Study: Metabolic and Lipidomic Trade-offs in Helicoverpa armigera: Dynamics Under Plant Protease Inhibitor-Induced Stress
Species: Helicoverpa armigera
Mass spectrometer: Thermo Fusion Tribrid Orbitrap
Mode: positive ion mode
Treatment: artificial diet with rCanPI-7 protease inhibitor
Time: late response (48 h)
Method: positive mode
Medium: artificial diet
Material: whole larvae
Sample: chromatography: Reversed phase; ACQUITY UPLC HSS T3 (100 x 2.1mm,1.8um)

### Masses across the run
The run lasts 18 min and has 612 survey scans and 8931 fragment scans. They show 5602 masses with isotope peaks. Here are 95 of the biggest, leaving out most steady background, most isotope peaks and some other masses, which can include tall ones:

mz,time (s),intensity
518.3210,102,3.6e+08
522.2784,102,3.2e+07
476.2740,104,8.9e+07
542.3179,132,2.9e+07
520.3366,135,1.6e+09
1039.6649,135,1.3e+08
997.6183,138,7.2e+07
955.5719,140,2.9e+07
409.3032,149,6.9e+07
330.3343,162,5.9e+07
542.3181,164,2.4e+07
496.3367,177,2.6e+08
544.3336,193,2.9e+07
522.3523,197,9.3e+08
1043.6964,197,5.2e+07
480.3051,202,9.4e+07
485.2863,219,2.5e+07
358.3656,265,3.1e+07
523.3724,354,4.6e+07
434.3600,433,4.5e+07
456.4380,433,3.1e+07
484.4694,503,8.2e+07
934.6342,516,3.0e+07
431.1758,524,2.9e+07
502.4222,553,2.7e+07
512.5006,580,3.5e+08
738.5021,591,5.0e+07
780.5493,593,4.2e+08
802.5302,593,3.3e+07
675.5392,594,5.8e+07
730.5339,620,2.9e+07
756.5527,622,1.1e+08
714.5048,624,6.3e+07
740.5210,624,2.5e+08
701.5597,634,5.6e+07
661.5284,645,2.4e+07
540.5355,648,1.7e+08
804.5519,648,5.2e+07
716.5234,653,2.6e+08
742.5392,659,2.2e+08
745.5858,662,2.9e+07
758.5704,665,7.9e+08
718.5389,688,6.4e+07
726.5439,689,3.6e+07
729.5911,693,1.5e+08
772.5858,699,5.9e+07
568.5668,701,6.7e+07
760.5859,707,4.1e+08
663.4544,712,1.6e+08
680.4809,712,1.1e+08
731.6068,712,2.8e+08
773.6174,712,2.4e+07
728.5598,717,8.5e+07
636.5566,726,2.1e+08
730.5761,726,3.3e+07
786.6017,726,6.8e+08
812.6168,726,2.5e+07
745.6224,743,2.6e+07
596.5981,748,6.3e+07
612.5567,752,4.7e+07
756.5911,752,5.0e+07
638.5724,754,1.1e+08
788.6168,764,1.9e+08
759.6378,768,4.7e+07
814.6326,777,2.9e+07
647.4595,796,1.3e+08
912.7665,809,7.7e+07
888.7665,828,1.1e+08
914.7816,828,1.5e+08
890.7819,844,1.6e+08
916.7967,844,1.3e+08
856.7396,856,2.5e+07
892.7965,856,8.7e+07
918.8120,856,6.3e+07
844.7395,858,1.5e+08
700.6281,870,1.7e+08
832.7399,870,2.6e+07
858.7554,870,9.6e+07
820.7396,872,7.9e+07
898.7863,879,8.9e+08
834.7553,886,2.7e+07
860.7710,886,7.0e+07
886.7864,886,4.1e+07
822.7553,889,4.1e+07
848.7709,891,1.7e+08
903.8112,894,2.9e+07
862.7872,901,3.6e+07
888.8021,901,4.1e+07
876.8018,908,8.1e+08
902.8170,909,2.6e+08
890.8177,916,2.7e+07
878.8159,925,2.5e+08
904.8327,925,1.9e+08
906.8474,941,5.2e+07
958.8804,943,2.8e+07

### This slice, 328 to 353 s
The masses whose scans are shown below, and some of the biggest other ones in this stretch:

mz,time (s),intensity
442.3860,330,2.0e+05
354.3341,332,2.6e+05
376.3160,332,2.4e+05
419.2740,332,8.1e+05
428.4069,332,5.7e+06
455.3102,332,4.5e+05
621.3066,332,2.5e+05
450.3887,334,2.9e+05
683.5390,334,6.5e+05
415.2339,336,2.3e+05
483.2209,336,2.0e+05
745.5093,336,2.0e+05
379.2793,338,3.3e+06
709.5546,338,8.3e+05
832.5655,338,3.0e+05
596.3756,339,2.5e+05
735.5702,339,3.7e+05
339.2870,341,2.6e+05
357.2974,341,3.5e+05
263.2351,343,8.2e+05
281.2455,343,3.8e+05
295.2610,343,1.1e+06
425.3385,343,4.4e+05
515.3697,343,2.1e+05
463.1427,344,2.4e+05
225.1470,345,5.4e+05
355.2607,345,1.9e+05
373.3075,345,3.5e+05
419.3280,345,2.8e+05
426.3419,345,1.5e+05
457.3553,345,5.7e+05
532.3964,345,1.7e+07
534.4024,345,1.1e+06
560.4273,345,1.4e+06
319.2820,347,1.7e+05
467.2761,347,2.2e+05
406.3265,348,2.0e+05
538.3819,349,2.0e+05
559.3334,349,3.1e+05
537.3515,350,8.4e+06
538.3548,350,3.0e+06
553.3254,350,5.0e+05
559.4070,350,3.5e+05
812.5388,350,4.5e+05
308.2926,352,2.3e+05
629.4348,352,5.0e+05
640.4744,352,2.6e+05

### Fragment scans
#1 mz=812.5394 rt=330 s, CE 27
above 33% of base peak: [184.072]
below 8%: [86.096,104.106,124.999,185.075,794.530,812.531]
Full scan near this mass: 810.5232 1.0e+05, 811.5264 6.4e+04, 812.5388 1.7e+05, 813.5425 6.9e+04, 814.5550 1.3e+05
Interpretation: The ion is C44H79NO10P+. Confidence 0.97. Class: Glycerophospholipids.
Peak assignments: m/z 812.531 precursor; m/z 184.072 C5H15NO4P+

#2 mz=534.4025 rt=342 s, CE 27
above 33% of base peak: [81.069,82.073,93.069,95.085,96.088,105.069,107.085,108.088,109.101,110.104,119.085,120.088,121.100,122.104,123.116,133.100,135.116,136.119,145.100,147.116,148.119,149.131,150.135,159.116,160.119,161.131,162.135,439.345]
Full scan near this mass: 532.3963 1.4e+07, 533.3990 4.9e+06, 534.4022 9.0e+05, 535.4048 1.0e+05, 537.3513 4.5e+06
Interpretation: Low-mass fragments fit 95.085 C7H11+, 93.069 C7H9+. No formula scored well. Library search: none.

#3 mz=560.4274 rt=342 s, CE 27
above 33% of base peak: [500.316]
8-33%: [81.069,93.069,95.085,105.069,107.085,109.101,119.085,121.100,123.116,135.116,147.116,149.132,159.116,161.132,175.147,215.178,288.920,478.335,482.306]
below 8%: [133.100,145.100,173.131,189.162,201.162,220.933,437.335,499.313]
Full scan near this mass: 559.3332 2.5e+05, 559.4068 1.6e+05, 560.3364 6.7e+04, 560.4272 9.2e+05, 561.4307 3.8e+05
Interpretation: Low-mass fragments fit 161.132 C12H17+, 95.085 C7H11+, 81.069 C6H9+. No formula scored well. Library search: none.

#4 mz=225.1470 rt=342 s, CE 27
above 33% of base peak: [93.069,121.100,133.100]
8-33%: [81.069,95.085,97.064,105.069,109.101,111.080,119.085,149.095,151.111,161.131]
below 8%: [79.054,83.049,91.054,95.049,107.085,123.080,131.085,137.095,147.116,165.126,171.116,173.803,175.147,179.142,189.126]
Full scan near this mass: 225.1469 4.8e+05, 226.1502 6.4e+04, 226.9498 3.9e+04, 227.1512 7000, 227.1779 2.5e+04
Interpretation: Likely formula C13H20O3 ([M+H]+, ion C13H21O3+). Confidence 0.73.
Peak assignments: m/z 179.142 C12H19O+; m/z 161.131 C12H17+; m/z 151.111 C10H15O+; m/z 149.095 C10H13O+; m/z 147.116 C11H15+; m/z 133.100 C10H13+; m/z 131.085 C10H11+; m/z 123.080 C8H11O+; m/z 121.100 C9H13+; m/z 119.085 C9H11+; m/z 111.080 C7H11O+; m/z 109.101 C8H13+; m/z 107.085 C8H11+; m/z 105.069 C8H9+; m/z 97.064 C6H9O+; m/z 95.085 C7H11+; m/z 93.069 C7H9+; m/z 91.054 C7H7+; m/z 81.069 C6H9+

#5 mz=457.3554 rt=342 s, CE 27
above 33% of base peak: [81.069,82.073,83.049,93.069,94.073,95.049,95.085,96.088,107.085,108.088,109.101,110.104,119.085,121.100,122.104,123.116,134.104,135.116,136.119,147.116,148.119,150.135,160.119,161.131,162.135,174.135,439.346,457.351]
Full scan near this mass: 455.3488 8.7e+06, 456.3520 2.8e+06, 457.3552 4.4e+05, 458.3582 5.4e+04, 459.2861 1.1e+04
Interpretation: Low-mass fragments fit 109.101 C8H13+, 107.085 C8H11+, 95.085 C7H11+. No formula scored well. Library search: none.

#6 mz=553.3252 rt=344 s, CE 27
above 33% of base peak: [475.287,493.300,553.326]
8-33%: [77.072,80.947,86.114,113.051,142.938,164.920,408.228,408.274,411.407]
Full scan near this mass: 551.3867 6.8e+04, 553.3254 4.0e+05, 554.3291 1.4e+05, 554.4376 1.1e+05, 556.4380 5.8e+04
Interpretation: Ion formula probably C32H50KO5+. Another ion of the same compound would help confirm this.

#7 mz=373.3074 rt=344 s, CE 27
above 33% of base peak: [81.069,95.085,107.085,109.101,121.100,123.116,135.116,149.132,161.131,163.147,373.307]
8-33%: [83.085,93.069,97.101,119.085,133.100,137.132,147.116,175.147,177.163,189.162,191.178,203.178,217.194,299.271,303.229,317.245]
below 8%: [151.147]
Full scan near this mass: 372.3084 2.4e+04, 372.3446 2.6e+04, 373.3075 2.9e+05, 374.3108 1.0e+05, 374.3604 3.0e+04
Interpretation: The ion is C25H41O2+. Confidence 0.99.
Peak assignments: m/z 373.307 precursor; m/z 317.245 C21H33O2+; m/z 303.229 C20H31O2+; m/z 299.271 C22H35+; m/z 217.194 C16H25+; m/z 203.178 C15H23+; m/z 191.178 C14H23+; m/z 189.162 C14H21+; m/z 177.163 C13H21+; m/z 175.147 C13H19+; m/z 163.147 C12H19+; m/z 161.131 C12H17+; m/z 151.147 C11H19+; m/z 149.132 C11H17+; m/z 147.116 C11H15+; m/z 137.132 C10H17+; m/z 135.116 C10H15+; m/z 133.100 C10H13+; m/z 123.116 C9H15+; m/z 121.100 C9H13+; m/z 119.085 C9H11+; m/z 109.101 C8H13+; m/z 107.085 C8H11+; m/z 97.101 C7H13+; m/z 95.085 C7H11+; m/z 93.069 C7H9+; m/z 83.085 C6H11+; m/z 81.069 C6H9+

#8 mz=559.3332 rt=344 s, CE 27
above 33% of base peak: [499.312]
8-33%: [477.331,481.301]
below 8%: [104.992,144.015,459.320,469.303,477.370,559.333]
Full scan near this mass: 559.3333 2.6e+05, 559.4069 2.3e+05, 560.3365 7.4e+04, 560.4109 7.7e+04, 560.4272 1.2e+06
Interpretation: Appears at about the same time as scan 6, and the two masses fit one molecule, C32H50O5, as [M+K]+ there and [M+2Na-H]+ here. From this scan alone: Losses from the precursor: C2H4O2 to 499.312. Formula candidates: C29H48N2NaO7+ 0.13. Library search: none.

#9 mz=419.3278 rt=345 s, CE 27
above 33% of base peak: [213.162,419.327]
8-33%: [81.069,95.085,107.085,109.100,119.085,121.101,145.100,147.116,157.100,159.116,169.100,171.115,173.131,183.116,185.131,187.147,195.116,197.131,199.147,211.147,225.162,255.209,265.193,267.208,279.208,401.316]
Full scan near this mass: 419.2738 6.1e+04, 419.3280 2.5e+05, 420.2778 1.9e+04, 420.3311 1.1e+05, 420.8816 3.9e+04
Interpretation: The ion is C30H43O+. Confidence 0.99.
Peak assignments: m/z 419.327 precursor; m/z 401.316 C30H41+; m/z 279.208 C21H27+; m/z 267.208 C20H27+; m/z 265.193 C20H25+; m/z 255.209 C19H27+; m/z 225.162 C17H21+; m/z 213.162 C16H21+; m/z 211.147 C16H19+; m/z 199.147 C15H19+; m/z 197.131 C15H17+; m/z 195.116 C15H15+; m/z 187.147 C14H19+; m/z 185.131 C14H17+; m/z 183.116 C14H15+; m/z 173.131 C13H17+; m/z 171.115 C13H15+; m/z 169.100 C13H13+; m/z 159.116 C12H15+; m/z 157.100 C12H13+; m/z 147.116 C11H15+; m/z 145.100 C11H13+; m/z 121.101 C9H13+; m/z 119.085 C9H11+; m/z 109.100 C8H13+; m/z 107.085 C8H11+; m/z 95.085 C7H11+; m/z 81.069 C6H9+

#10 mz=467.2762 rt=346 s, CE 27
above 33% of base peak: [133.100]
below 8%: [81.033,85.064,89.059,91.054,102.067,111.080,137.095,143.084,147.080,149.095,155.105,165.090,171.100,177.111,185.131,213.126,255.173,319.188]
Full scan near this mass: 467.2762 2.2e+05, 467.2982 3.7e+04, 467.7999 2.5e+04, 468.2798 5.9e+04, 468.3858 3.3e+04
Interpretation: Ion formula probably C29H39O5+. Confidence 0.54.
Peak assignments: m/z 213.126 C15H17O+; m/z 147.080 C10H11O+; m/z 133.100 C10H13+
Chance of each structure for C29H40O6 [M+H-H2O]+: CCCc1ccc(C2OC(C(O)CO)C3OC(c4ccc(CCC)cc4)OC(CCC)C3O2)cc1 0.23; other 0.77

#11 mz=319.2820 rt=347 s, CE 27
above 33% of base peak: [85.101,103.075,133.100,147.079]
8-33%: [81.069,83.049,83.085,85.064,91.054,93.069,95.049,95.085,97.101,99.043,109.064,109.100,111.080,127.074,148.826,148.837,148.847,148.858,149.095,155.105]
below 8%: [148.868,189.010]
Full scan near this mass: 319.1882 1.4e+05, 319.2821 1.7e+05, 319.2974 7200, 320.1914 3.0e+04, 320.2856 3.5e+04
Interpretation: Ion formula probably C18H39O4+. Confidence 0.62.
Peak assignments: m/z 155.105 C9H15O2+; m/z 133.100 C10H13+; m/z 127.074 C7H11O2+; m/z 111.080 C7H11O+; m/z 109.100 C8H13+; m/z 109.064 C7H9O+; m/z 103.075 C5H11O2+; m/z 99.043 C5H7O2+; m/z 97.101 C7H13+; m/z 95.085 C7H11+; m/z 95.049 C6H7O+; m/z 93.069 C7H9+; m/z 91.054 C7H7+; m/z 85.101 C6H13+; m/z 85.064 C5H9O+; m/z 83.085 C6H11+; m/z 83.049 C5H7O+; m/z 81.069 C6H9+

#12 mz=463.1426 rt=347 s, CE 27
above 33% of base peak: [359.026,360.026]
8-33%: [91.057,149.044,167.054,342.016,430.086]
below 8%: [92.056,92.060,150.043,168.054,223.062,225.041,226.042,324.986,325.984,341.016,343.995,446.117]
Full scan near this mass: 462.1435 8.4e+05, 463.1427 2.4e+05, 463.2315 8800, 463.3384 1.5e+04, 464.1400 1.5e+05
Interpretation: Likely siloxane background ion. This scan alone may not settle the call. Confidence 0.93.

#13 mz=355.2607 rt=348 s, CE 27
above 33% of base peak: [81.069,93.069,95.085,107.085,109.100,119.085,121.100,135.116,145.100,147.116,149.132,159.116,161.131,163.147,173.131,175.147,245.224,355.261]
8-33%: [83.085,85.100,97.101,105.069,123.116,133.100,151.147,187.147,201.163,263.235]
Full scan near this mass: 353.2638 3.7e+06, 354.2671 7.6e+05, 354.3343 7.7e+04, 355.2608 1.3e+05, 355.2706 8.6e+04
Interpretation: The ion is C24H35O2+. Confidence 1.00.
Peak assignments: m/z 355.261 precursor; m/z 263.235 C18H31O+; m/z 245.224 C18H29+; m/z 201.163 C15H21+; m/z 187.147 C14H19+; m/z 175.147 C13H19+; m/z 173.131 C13H17+; m/z 163.147 C12H19+; m/z 161.131 C12H17+; m/z 159.116 C12H15+; m/z 151.147 C11H19+; m/z 149.132 C11H17+; m/z 147.116 C11H15+; m/z 145.100 C11H13+; m/z 135.116 C10H15+; m/z 133.100 C10H13+; m/z 123.116 C9H15+; m/z 121.100 C9H13+; m/z 119.085 C9H11+; m/z 109.100 C8H13+; m/z 107.085 C8H11+; m/z 105.069 C8H9+; m/z 97.101 C7H13+; m/z 95.085 C7H11+; m/z 93.069 C7H9+; m/z 85.100 C6H13+; m/z 83.085 C6H11+; m/z 81.069 C6H9+

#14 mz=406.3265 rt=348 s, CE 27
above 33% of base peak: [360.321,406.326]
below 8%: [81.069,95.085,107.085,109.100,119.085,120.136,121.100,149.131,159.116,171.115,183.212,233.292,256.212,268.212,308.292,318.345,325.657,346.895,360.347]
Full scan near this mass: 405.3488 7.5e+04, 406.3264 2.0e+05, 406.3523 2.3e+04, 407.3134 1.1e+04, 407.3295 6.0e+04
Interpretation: Ion formula probably C23H45NNaO3+. This scan alone may not settle the call. Confidence 0.82.
Peak assignments: m/z 406.326 precursor; m/z 360.321 C22H43NNaO+; m/z 159.116 C12H15+; m/z 81.069 C6H9+

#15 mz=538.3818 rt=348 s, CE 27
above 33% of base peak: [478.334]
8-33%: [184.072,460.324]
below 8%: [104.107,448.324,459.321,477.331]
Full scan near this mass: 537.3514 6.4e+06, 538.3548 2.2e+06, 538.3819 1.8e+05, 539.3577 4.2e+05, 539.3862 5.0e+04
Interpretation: The ion is C27H57NO7P+. Some main peaks are unassigned, so the spectrum may be mixed. The spectrum may be mixed.

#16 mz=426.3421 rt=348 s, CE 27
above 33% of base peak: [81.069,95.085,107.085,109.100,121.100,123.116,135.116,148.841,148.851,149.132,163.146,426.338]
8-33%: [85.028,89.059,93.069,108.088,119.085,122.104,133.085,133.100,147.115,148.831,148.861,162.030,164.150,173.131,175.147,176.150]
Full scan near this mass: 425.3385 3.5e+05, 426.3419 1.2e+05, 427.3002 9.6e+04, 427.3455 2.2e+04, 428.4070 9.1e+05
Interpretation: Ion formula probably C29H45O2+. The selected precursor is its M+1 isotope peak. Confidence 0.60.

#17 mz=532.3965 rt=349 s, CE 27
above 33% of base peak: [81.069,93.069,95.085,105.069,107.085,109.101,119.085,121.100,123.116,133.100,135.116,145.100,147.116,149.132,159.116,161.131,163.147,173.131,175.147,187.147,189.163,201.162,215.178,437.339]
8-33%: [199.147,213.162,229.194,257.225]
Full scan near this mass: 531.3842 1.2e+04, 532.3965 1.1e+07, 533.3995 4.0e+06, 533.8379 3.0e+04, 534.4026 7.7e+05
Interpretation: Likely formula C32H50O5 ([M+NH4]+, ion C32H54NO5+). Confidence 0.98.
Peak assignments: m/z 437.339 C30H45O2+; m/z 257.225 C19H29+; m/z 229.194 C17H25+; m/z 215.178 C16H23+; m/z 213.162 C16H21+; m/z 201.162 C15H21+; m/z 199.147 C15H19+; m/z 189.163 C14H21+; m/z 187.147 C14H19+; m/z 175.147 C13H19+; m/z 173.131 C13H17+; m/z 163.147 C12H19+; m/z 161.131 C12H17+; m/z 159.116 C12H15+; m/z 149.132 C11H17+; m/z 147.116 C11H15+; m/z 145.100 C11H13+; m/z 135.116 C10H15+; m/z 133.100 C10H13+; m/z 123.116 C9H15+; m/z 121.100 C9H13+; m/z 119.085 C9H11+; m/z 109.101 C8H13+; m/z 107.085 C8H11+; m/z 105.069 C8H9+; m/z 95.085 C7H11+; m/z 93.069 C7H9+; m/z 81.069 C6H9+

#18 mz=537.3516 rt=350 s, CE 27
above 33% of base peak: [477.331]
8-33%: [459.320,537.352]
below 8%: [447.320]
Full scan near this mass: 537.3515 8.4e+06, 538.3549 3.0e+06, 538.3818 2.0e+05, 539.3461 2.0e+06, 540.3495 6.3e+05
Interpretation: Elutes with scan 6, and the two masses fit one molecule, C32H50O5, as [M+K]+ there and [M+Na]+ here. That would make the ion C32H50NaO5+.
Peak assignments: m/z 537.352 precursor; m/z 477.331 C30H46NaO3+
Chance of each structure for C32H50O5 [M+Na]+: Alisol B 23-acetate, CC(=O)OC(CC(C)C1=C2CC(O)C3C4(C)CCC(=O)C(C)(C)C4CCC3(C)C2(C)CC1)C1OC1(C)C 0.37; Integracide B, C=C(CCC(C)C1CC=C2C3=C(C(O)C(OC(C)=O)C21C)C1(C)CC(O)C(O)C(C)(C)C1CC3)C(C)C 0.09; other 0.54

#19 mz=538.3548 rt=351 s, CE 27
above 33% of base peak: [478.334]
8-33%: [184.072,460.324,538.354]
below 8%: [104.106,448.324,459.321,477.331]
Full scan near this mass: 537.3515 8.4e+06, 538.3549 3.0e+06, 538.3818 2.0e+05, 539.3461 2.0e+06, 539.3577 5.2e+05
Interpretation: Losses from the precursor: C2H4O2 to 478.334. Formula candidates: C26H52NO10+ 0.21. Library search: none.

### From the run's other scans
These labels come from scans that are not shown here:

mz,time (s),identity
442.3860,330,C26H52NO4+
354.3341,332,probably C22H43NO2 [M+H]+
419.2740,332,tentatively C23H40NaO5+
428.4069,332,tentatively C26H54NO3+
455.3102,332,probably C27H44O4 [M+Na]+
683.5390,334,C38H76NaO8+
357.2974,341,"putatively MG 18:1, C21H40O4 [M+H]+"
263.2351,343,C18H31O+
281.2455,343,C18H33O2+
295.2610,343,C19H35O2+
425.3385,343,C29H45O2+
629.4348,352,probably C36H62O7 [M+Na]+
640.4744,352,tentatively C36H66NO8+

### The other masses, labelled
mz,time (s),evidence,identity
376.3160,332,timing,probably [M+Na]+ of the molecule that gives 354.3341 (C22H43NO2)
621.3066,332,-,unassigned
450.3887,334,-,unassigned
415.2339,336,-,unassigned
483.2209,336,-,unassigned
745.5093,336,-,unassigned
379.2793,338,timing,probably [M+Na]+ of the molecule that gives 357.2974 (putatively MG 18:1)
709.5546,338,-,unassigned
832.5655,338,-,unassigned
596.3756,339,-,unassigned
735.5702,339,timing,probably [2M+Na]+ of the molecule that gives 357.2974 (putatively MG 18:1)
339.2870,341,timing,probably [M+H-H2O]+ of the molecule that gives 357.2974 (putatively MG 18:1)
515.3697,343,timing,probably [M+H]+ of the molecule that gives 532.3964 (C32H50O5)
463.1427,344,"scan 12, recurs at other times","probably a siloxane background ion (perhaps background, or a peak's tail)"
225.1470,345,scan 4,probably C13H20O3 [M+H]+
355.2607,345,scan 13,C24H35O2+
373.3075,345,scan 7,C25H41O2+
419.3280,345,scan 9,C30H43O+
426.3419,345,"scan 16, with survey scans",probably an isotope peak of 425.3385
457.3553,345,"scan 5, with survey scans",probably an isotope peak of 455.3490
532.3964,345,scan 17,probably C32H50O5 [M+NH4]+
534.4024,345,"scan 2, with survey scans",probably an isotope peak of 532.3964
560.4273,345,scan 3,unassigned
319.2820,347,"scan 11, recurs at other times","tentatively C18H39O4+ (perhaps background, or a peak's tail)"
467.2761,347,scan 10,tentatively C29H39O5+
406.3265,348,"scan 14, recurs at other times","tentatively C23H45NNaO3+ (perhaps background, or a peak's tail)"
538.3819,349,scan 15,probably C27H57NO7P+ (the spectrum may be mixed)
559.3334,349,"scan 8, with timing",probably [M+2Na-H]+ of the molecule that gives 532.3964 (C32H50O5)
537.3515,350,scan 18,"tentatively C32H50NaO5+, which with 553.3254 fits [M+Na]+ of C32H50O5"
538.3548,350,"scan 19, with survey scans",probably an isotope peak of 537.3515
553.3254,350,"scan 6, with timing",probably [M+K]+ of the molecule that gives 537.3515 (tentatively C32H50O5)
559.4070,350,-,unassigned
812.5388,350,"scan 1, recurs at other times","C44H79NO10P+ (perhaps background, or a peak's tail)"
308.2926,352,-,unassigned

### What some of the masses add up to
- At 332 s, 2 masses probably come from one molecule, C22H43NO2: 354.3341 [M+H]+ and 376.3160 [M+Na]+.
- At 341 s, 4 masses probably come from one molecule, putatively MG 18:1 (C21H40O4): 357.2974 [M+H]+, 379.2793 [M+Na]+, 339.2870 [M+H-H2O]+ and 735.5702 [2M+Na]+.
- At 345 s, 3 masses probably come from one molecule, C32H50O5: 532.3964 [M+NH4]+, 515.3697 [M+H]+ and 559.3334 [M+2Na-H]+.
- At 350 s, 2 masses probably come from one molecule, C32H50O5: 537.3515 [M+Na]+ and 553.3254 [M+K]+.